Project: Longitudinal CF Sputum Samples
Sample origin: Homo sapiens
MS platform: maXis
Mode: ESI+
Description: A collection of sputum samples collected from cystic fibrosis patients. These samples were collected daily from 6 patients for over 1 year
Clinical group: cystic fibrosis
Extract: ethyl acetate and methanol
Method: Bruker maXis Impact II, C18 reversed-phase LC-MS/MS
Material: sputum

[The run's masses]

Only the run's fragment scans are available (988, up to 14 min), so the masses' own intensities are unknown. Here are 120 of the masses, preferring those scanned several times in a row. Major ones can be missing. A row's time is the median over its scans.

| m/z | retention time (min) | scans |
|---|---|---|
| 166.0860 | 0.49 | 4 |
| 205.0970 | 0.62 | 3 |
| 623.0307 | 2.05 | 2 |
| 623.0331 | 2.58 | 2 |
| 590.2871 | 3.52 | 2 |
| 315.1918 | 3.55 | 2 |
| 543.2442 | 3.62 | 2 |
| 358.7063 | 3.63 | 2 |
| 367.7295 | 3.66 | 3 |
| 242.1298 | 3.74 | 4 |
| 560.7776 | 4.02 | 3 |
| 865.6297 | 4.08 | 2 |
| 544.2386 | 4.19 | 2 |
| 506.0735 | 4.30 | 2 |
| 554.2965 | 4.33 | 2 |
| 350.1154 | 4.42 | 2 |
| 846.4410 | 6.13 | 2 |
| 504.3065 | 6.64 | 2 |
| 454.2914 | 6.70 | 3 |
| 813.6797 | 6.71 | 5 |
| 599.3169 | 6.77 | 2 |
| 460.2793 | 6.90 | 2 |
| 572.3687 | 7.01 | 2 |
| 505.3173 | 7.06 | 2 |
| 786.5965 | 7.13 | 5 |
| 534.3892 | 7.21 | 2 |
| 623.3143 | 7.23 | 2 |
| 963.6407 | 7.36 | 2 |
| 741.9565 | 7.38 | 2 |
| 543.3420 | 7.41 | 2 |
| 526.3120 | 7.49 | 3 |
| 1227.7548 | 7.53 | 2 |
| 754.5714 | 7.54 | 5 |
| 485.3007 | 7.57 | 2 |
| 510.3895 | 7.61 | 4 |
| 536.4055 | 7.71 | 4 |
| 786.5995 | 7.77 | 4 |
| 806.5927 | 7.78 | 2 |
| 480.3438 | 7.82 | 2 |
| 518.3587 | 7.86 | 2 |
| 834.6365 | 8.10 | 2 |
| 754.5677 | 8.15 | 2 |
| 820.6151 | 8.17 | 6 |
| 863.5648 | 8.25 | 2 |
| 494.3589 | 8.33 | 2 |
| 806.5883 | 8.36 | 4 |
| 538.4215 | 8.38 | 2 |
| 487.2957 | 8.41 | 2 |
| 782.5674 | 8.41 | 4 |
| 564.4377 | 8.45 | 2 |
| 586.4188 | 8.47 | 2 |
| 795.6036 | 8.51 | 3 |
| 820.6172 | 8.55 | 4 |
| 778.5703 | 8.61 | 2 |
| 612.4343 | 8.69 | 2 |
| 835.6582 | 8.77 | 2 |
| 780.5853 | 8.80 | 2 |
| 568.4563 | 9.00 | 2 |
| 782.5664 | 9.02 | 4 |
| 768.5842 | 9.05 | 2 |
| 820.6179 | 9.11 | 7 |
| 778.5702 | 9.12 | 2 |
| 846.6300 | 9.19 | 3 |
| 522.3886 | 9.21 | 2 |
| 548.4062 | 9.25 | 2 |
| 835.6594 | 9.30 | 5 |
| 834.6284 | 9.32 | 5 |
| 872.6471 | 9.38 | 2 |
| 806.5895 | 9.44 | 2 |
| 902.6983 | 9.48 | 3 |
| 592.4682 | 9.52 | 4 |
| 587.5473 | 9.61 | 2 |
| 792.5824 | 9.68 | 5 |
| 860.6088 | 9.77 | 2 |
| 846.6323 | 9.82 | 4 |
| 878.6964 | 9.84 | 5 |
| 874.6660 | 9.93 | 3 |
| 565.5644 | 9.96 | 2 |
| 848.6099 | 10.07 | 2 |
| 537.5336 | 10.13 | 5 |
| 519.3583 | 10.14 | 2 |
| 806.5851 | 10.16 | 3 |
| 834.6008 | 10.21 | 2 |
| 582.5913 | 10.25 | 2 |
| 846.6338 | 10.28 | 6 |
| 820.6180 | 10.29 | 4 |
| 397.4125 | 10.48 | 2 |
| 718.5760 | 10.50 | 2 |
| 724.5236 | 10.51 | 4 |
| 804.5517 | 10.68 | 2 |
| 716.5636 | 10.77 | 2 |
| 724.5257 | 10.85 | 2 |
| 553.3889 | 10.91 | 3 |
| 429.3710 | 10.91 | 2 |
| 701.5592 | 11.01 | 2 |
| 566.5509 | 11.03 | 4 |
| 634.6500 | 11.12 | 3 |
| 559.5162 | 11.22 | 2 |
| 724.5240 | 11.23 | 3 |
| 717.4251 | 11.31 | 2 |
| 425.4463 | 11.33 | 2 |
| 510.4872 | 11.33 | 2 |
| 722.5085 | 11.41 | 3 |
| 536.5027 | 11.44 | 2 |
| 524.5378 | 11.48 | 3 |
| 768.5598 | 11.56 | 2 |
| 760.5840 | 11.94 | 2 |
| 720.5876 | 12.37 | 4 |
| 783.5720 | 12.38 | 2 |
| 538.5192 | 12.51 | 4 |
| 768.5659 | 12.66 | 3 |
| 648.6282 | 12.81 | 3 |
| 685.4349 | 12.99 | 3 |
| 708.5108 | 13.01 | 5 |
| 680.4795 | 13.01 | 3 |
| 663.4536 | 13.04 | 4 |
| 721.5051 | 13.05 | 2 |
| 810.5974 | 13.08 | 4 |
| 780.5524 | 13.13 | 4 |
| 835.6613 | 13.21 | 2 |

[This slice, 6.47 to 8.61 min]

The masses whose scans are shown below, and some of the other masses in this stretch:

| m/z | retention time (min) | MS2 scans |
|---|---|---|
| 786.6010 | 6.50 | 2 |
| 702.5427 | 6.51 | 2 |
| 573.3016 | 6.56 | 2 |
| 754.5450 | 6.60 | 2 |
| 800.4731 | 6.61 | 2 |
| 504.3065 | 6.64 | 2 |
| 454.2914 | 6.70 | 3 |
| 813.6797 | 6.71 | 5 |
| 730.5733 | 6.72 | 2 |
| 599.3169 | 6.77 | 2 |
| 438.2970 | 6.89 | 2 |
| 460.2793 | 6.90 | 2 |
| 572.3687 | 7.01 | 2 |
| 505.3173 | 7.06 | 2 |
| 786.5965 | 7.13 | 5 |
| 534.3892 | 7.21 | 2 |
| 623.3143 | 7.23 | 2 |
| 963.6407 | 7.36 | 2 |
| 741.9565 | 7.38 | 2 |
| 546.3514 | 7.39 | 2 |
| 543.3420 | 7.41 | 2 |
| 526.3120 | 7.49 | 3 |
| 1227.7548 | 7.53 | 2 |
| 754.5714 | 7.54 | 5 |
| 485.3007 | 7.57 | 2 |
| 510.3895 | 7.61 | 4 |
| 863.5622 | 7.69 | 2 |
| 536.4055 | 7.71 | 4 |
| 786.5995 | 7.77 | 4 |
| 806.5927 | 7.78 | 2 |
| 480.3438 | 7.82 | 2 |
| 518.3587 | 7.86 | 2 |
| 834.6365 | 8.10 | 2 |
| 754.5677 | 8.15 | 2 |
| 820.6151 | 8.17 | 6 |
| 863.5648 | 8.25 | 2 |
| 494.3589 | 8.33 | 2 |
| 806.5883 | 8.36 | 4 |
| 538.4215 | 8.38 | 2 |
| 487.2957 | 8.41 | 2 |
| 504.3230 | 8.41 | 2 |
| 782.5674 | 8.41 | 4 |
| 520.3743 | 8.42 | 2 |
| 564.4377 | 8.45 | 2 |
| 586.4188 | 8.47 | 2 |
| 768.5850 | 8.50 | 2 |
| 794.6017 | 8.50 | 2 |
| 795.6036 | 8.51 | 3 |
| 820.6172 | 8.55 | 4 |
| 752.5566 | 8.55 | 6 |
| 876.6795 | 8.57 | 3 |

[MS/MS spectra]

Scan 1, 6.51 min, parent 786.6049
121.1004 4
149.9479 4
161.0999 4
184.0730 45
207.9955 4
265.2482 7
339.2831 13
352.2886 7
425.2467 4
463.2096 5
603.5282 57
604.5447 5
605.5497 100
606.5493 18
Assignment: Tentative composition C44H85NO8P+. Estimated probability 0.87. Class: Glycerophospholipids. This scan alone may not settle the call.
Assigned peaks:
  606.5493: C38H72NO4+
  605.5497: C39H73O4+
  121.1004: C9H13+

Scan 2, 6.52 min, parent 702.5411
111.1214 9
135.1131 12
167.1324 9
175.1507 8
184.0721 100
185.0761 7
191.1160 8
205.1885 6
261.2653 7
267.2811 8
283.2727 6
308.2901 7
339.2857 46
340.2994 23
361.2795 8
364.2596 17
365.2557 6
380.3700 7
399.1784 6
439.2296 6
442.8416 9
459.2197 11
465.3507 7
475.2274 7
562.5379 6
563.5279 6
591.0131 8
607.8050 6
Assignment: Tentative composition C39H77NO7P+. Estimated probability 0.83. Class: Glycerophospholipids.
Assigned peaks:
  364.2596: C18H39NO4P+
  340.2994: C24H38N+

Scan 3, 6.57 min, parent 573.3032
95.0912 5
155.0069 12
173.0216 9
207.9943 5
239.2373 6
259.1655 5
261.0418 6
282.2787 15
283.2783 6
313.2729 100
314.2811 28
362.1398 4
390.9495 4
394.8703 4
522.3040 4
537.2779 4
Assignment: Tentatively the lipid LPI 16:0 (C25H49O12P, [M+H]+). This scan alone may not settle the call. Estimated probability 0.69.
Assigned peaks:
  313.2729: C19H37O3+
  239.2373: C16H31O+
  173.0216: C3H10O6P+

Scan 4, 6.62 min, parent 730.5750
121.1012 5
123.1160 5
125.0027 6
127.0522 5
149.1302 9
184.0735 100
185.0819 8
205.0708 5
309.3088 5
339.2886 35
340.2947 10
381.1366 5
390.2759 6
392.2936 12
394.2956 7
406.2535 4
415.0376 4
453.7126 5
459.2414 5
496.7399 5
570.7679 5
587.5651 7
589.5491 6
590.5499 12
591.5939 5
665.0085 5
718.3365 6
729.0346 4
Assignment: Tentative composition C41H81NO7P+. Estimated probability 0.75. Class: Glycerophospholipids.
Assigned peaks:
  590.5499: C38H72NO3+
  394.2956: C23H40NO4+
  390.2759: C20H41NO4P+
  339.2886: C21H39O3+
  185.0819: C9H13O4+
  127.0522: C3H12O3P+
  123.1160: C9H15+
  121.1012: C9H13+

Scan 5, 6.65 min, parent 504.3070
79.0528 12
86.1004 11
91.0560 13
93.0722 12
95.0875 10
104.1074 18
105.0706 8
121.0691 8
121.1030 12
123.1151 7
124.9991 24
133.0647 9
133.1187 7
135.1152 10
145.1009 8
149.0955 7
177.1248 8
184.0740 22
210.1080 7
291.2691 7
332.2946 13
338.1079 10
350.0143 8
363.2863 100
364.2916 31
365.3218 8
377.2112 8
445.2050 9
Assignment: The ion is C25H47NO7P+. This scan alone may not settle the call.

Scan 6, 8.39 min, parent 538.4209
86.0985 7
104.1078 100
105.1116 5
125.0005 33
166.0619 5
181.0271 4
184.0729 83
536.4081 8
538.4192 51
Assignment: Tentative: LPC O-20:0 (C28H60NO6P, [M+H]+). Branching and the place of the chain on the backbone are not determined. Compound class: ether lysophosphatidylcholine.
Assigned peaks:
  538.4192: C28H61NO6P+ precursor
  125.0005: C2H6O4P+
  104.1078: C5H14NO+

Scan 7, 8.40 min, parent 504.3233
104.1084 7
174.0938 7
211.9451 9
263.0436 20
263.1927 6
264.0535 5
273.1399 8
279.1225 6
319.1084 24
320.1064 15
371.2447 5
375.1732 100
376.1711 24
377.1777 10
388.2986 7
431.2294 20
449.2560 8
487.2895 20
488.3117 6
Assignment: Tentative composition C29H47NO4P+. Another ion of the same compound would help confirm this. Estimated probability 0.71.
Assigned peaks:
  375.1732: C21H28O4P+
  320.1064: C16H19NO4P+
  319.1084: C17H20O4P+

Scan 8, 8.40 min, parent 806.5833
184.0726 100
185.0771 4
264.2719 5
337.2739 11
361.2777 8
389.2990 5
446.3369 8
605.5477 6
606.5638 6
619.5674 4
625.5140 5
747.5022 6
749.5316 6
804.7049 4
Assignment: Tentative composition C43H85NO10P+. This scan alone may not settle the call. Estimated probability 0.81.
Assigned peaks:
  749.5316: C40H78O10P+ (C3H7N lost)
  619.5674: C40H75O4+
  605.5477: C39H73O4+
  337.2739: C21H37O3+

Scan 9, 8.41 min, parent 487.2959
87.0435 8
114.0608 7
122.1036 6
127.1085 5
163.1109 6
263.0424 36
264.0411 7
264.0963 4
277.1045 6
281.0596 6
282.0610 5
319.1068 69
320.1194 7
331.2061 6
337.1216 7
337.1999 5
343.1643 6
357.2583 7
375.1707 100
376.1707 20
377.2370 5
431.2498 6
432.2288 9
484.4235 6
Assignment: Tentative composition C29H44O4P+. This scan alone may not settle the call.

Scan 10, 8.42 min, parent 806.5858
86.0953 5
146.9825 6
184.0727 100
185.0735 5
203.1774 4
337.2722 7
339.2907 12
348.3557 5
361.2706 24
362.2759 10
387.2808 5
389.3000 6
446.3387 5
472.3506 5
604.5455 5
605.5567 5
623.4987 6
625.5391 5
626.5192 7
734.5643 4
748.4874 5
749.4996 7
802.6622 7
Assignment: Tentative composition C43H85NO10P+. Estimated probability 0.83. Class: Glycerophospholipids.
Assigned peaks:
  625.5391: C38H73O6+
  446.3387: C24H49NO4P+
  339.2907: C21H39O3+
  337.2722: C21H37O3+

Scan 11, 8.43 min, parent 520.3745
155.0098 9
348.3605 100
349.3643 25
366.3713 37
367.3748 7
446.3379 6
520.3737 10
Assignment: The ion is C27H55NO6P+.

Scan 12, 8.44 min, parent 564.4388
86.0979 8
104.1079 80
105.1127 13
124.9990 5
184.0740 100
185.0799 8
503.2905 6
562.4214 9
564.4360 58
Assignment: Tentatively the lipid LPC O-22:1 (C30H62NO6P, [M+H]+). Estimated probability 0.91.
Assigned peaks:
  564.4360: C30H63NO6P+ precursor
  124.9990: C2H6O4P+
  104.1079: C5H14NO+

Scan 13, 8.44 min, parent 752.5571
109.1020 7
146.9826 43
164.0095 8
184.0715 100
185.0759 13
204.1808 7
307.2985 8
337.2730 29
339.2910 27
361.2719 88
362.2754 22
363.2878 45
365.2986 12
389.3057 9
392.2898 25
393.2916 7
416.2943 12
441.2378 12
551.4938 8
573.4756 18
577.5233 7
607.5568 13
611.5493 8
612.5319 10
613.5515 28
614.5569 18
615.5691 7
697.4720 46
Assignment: Tentative composition C43H79NO7P+.

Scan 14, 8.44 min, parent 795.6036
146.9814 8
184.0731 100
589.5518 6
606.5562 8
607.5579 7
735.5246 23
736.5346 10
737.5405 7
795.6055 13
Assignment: Tentatively the lipid PC O-38:5 (C46H84NO7P, [M+H]+). What was isolated is the M+1 isotope of that ion. Estimated probability 0.60.

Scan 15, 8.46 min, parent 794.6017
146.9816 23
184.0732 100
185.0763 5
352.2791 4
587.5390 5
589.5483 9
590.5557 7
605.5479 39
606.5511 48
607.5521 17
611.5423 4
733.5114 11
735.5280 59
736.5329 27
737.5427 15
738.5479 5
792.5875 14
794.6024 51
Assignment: Tentatively the lipid PC O-38:5 (C46H84NO7P, [M+H]+). This scan alone may not settle the call. Estimated probability 0.64.
Assigned peaks:
  794.6024: C46H85NO7P+ precursor
  611.5423: C41H71O3+
  605.5479: C39H73O4+
  587.5390: C39H71O3+

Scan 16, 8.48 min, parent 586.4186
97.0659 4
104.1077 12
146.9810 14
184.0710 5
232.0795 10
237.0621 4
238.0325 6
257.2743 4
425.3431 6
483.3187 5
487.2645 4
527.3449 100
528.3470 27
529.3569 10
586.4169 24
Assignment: Appears at about the same time as scan 12, and the two masses fit one molecule, C30H62NO6P, as [M+H]+ there and [M+Na]+ here. Probably LPC O-22:1, C30H62NO6P, as [M+Na]+. Estimated probability 0.75.
Assigned peaks:
  586.4169: C30H62NNaO6P+ precursor
  527.3449: C27H53NaO6P+ (C3H9N lost)
  483.3187: C25H49NaO5P+
  425.3431: C29H45O2+
  146.9810: C2H5NaO4P+
  104.1077: C5H14NO+
  97.0659: C6H9O+

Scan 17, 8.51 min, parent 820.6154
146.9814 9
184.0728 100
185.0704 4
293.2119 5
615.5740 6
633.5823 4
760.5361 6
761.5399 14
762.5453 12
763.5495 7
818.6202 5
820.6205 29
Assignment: Tentative composition C48H87NO7P+. Estimated probability 0.58.
Assigned peaks:
  820.6205: C48H87NO7P+ precursor
  762.5453: C44H77NO7P+ (C4H10 lost)
  633.5823: C41H77O4+
  615.5740: C41H75O3+
  293.2119: C18H29O3+

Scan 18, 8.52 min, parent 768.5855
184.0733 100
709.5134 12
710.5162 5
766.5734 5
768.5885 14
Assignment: Tentative composition C44H83NO7P+. Estimated probability 0.80. Class: Glycerophospholipids. This scan alone may not settle the call.
Assigned peaks:
  768.5885: C44H83NO7P+ precursor
  709.5134: C41H74O7P+ (C3H9N lost)

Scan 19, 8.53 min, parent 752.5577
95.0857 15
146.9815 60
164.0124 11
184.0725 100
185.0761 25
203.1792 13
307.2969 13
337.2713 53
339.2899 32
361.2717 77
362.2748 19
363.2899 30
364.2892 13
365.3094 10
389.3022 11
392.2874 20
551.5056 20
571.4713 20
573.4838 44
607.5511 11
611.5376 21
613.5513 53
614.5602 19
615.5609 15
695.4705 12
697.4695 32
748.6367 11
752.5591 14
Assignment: Tentative composition C43H79NO7P+. Estimated probability 0.80. Class: Glycerophospholipids.
Assigned peaks:
  752.5591: C43H79NO7P+ precursor
  611.5376: C41H71O3+
  571.4713: C37H63O4+
  551.5056: C35H67O4+
  365.3094: C26H39N+•
  363.2899: C23H39O3+
  339.2899: C21H39O3+
  203.1792: C15H23+
  95.0857: C7H11+

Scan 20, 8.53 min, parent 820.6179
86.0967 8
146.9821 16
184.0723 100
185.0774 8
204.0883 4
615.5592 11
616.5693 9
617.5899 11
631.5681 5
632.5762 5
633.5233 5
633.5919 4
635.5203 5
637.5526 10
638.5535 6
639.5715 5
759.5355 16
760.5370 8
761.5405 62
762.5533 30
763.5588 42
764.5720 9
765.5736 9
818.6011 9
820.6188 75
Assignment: Tentative composition C48H87NO7P+. Estimated probability 0.58.
Assigned peaks:
  820.6188: C48H87NO7P+ precursor
  762.5533: C45H79O7P+•
  639.5715: C43H75O3+
  635.5203: C39H72O4P+
  633.5919: C38H82O4P+
  633.5233: C36H74O6P+
  631.5681: C41H75O4+
  617.5899: C41H77O3+
  616.5693: C40H74NO3+
  86.0967: C5H12N+

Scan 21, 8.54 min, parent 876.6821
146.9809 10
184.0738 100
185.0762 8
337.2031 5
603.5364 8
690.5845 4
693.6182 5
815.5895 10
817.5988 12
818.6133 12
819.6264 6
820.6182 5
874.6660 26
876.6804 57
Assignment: Likely formula C52H94NO7P ([M+H]+, ion C52H95NO7P+). Estimated probability 0.77. Class: Glycerophospholipids. This scan alone may not settle the call.
Assigned peaks:
  876.6804: C52H95NO7P+ precursor
  820.6182: C48H87NO7P+ (C4H8 lost)
  819.6264: C49H88O7P+ (C3H7N lost)
  818.6133: C48H85NO7P+ (C4H10 lost)
  690.5845: C39H81NO6P+
  603.5364: C39H71O4+

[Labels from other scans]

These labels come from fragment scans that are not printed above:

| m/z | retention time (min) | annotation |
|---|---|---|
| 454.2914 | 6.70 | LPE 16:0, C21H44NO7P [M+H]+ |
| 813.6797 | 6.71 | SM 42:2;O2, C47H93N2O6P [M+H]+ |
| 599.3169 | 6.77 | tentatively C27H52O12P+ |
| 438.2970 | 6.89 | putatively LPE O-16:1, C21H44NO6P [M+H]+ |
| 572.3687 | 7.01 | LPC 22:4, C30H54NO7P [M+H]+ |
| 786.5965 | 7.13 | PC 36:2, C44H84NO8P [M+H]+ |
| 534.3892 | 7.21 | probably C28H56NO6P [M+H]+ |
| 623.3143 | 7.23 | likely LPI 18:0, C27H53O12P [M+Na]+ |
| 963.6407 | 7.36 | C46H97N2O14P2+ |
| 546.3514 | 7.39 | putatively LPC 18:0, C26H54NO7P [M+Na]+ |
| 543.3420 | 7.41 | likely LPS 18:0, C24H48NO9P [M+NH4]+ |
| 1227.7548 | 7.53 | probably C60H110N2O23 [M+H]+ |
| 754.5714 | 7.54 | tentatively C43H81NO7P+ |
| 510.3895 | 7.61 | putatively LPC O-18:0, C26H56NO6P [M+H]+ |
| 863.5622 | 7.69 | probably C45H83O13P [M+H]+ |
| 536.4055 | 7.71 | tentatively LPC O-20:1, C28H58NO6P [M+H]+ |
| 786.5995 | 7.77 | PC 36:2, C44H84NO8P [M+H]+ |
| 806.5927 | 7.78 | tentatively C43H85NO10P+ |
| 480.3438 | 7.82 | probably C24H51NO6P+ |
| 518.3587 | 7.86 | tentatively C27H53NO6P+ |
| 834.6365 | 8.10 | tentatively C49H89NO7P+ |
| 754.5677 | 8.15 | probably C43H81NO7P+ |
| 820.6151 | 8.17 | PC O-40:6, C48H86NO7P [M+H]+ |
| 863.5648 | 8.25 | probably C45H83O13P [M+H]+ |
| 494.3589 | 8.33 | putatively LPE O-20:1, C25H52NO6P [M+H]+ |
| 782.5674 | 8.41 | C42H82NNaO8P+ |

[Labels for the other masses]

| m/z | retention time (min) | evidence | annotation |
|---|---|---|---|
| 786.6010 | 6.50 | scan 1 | tentatively C44H85NO8P+ |
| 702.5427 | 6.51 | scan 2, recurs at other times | tentatively C39H77NO7P+ (perhaps background, or a peak's tail) |
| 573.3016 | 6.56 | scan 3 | tentatively LPI 16:0, C25H49O12P [M+H]+ |
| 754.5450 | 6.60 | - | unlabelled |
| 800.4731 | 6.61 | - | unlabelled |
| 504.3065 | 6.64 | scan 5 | probably C25H47NO7P+ |
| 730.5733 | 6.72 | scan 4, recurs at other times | tentatively C41H81NO7P+ (perhaps background, or a peak's tail) |
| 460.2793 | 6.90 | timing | probably [M+Na]+ of the molecule that gives 438.2970 (putatively LPE O-16:1) |
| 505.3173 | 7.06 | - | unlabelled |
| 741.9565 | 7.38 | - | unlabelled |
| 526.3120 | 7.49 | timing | probably [M+H]+ of the molecule that gives 543.3420 (likely LPS 18:0) |
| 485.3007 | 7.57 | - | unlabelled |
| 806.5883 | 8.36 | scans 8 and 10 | tentatively C43H85NO10P+ |
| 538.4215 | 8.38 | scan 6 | tentatively LPC O-20:0 or an isomer, C28H60NO6P [M+H]+ |
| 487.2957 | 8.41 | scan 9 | tentatively C29H44O4P+ |
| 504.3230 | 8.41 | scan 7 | tentatively C29H47NO4P+ |
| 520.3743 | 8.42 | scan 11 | probably C27H55NO6P+ |
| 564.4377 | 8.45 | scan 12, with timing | probably [M+H]+ of the molecule that gives 586.4188 (likely LPC O-22:1) |
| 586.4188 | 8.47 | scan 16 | likely LPC O-22:1, C30H62NO6P [M+Na]+ |
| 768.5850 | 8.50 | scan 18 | tentatively C44H83NO7P+ |
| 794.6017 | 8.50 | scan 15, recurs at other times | tentatively PC O-38:5, C46H84NO7P [M+H]+ (perhaps background, or a peak's tail) |
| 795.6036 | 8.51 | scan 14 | perhaps an isotope peak of C46H85NO7P+ |
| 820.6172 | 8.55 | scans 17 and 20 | tentatively C48H87NO7P+ |
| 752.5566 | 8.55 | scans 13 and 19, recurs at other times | tentatively C43H79NO7P+ (perhaps background, or a peak's tail) |
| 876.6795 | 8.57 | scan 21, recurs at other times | probably C52H94NO7P [M+H]+ (perhaps background, or a peak's tail) |

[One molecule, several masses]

- At 6.89 min, 2 masses probably come from one molecule, putatively LPE O-16:1 (C21H44NO6P): 438.2970 [M+H]+ and 460.2793 [M+Na]+.
- At 7.41 min, 2 masses probably come from one molecule, likely LPS 18:0 (C24H48NO9P): 543.3420 [M+NH4]+ and 526.3120 [M+H]+.
- At 8.47 min, 2 masses probably come from one molecule, likely LPC O-22:1 (C30H62NO6P): 586.4188 [M+Na]+ and 564.4377 [M+H]+.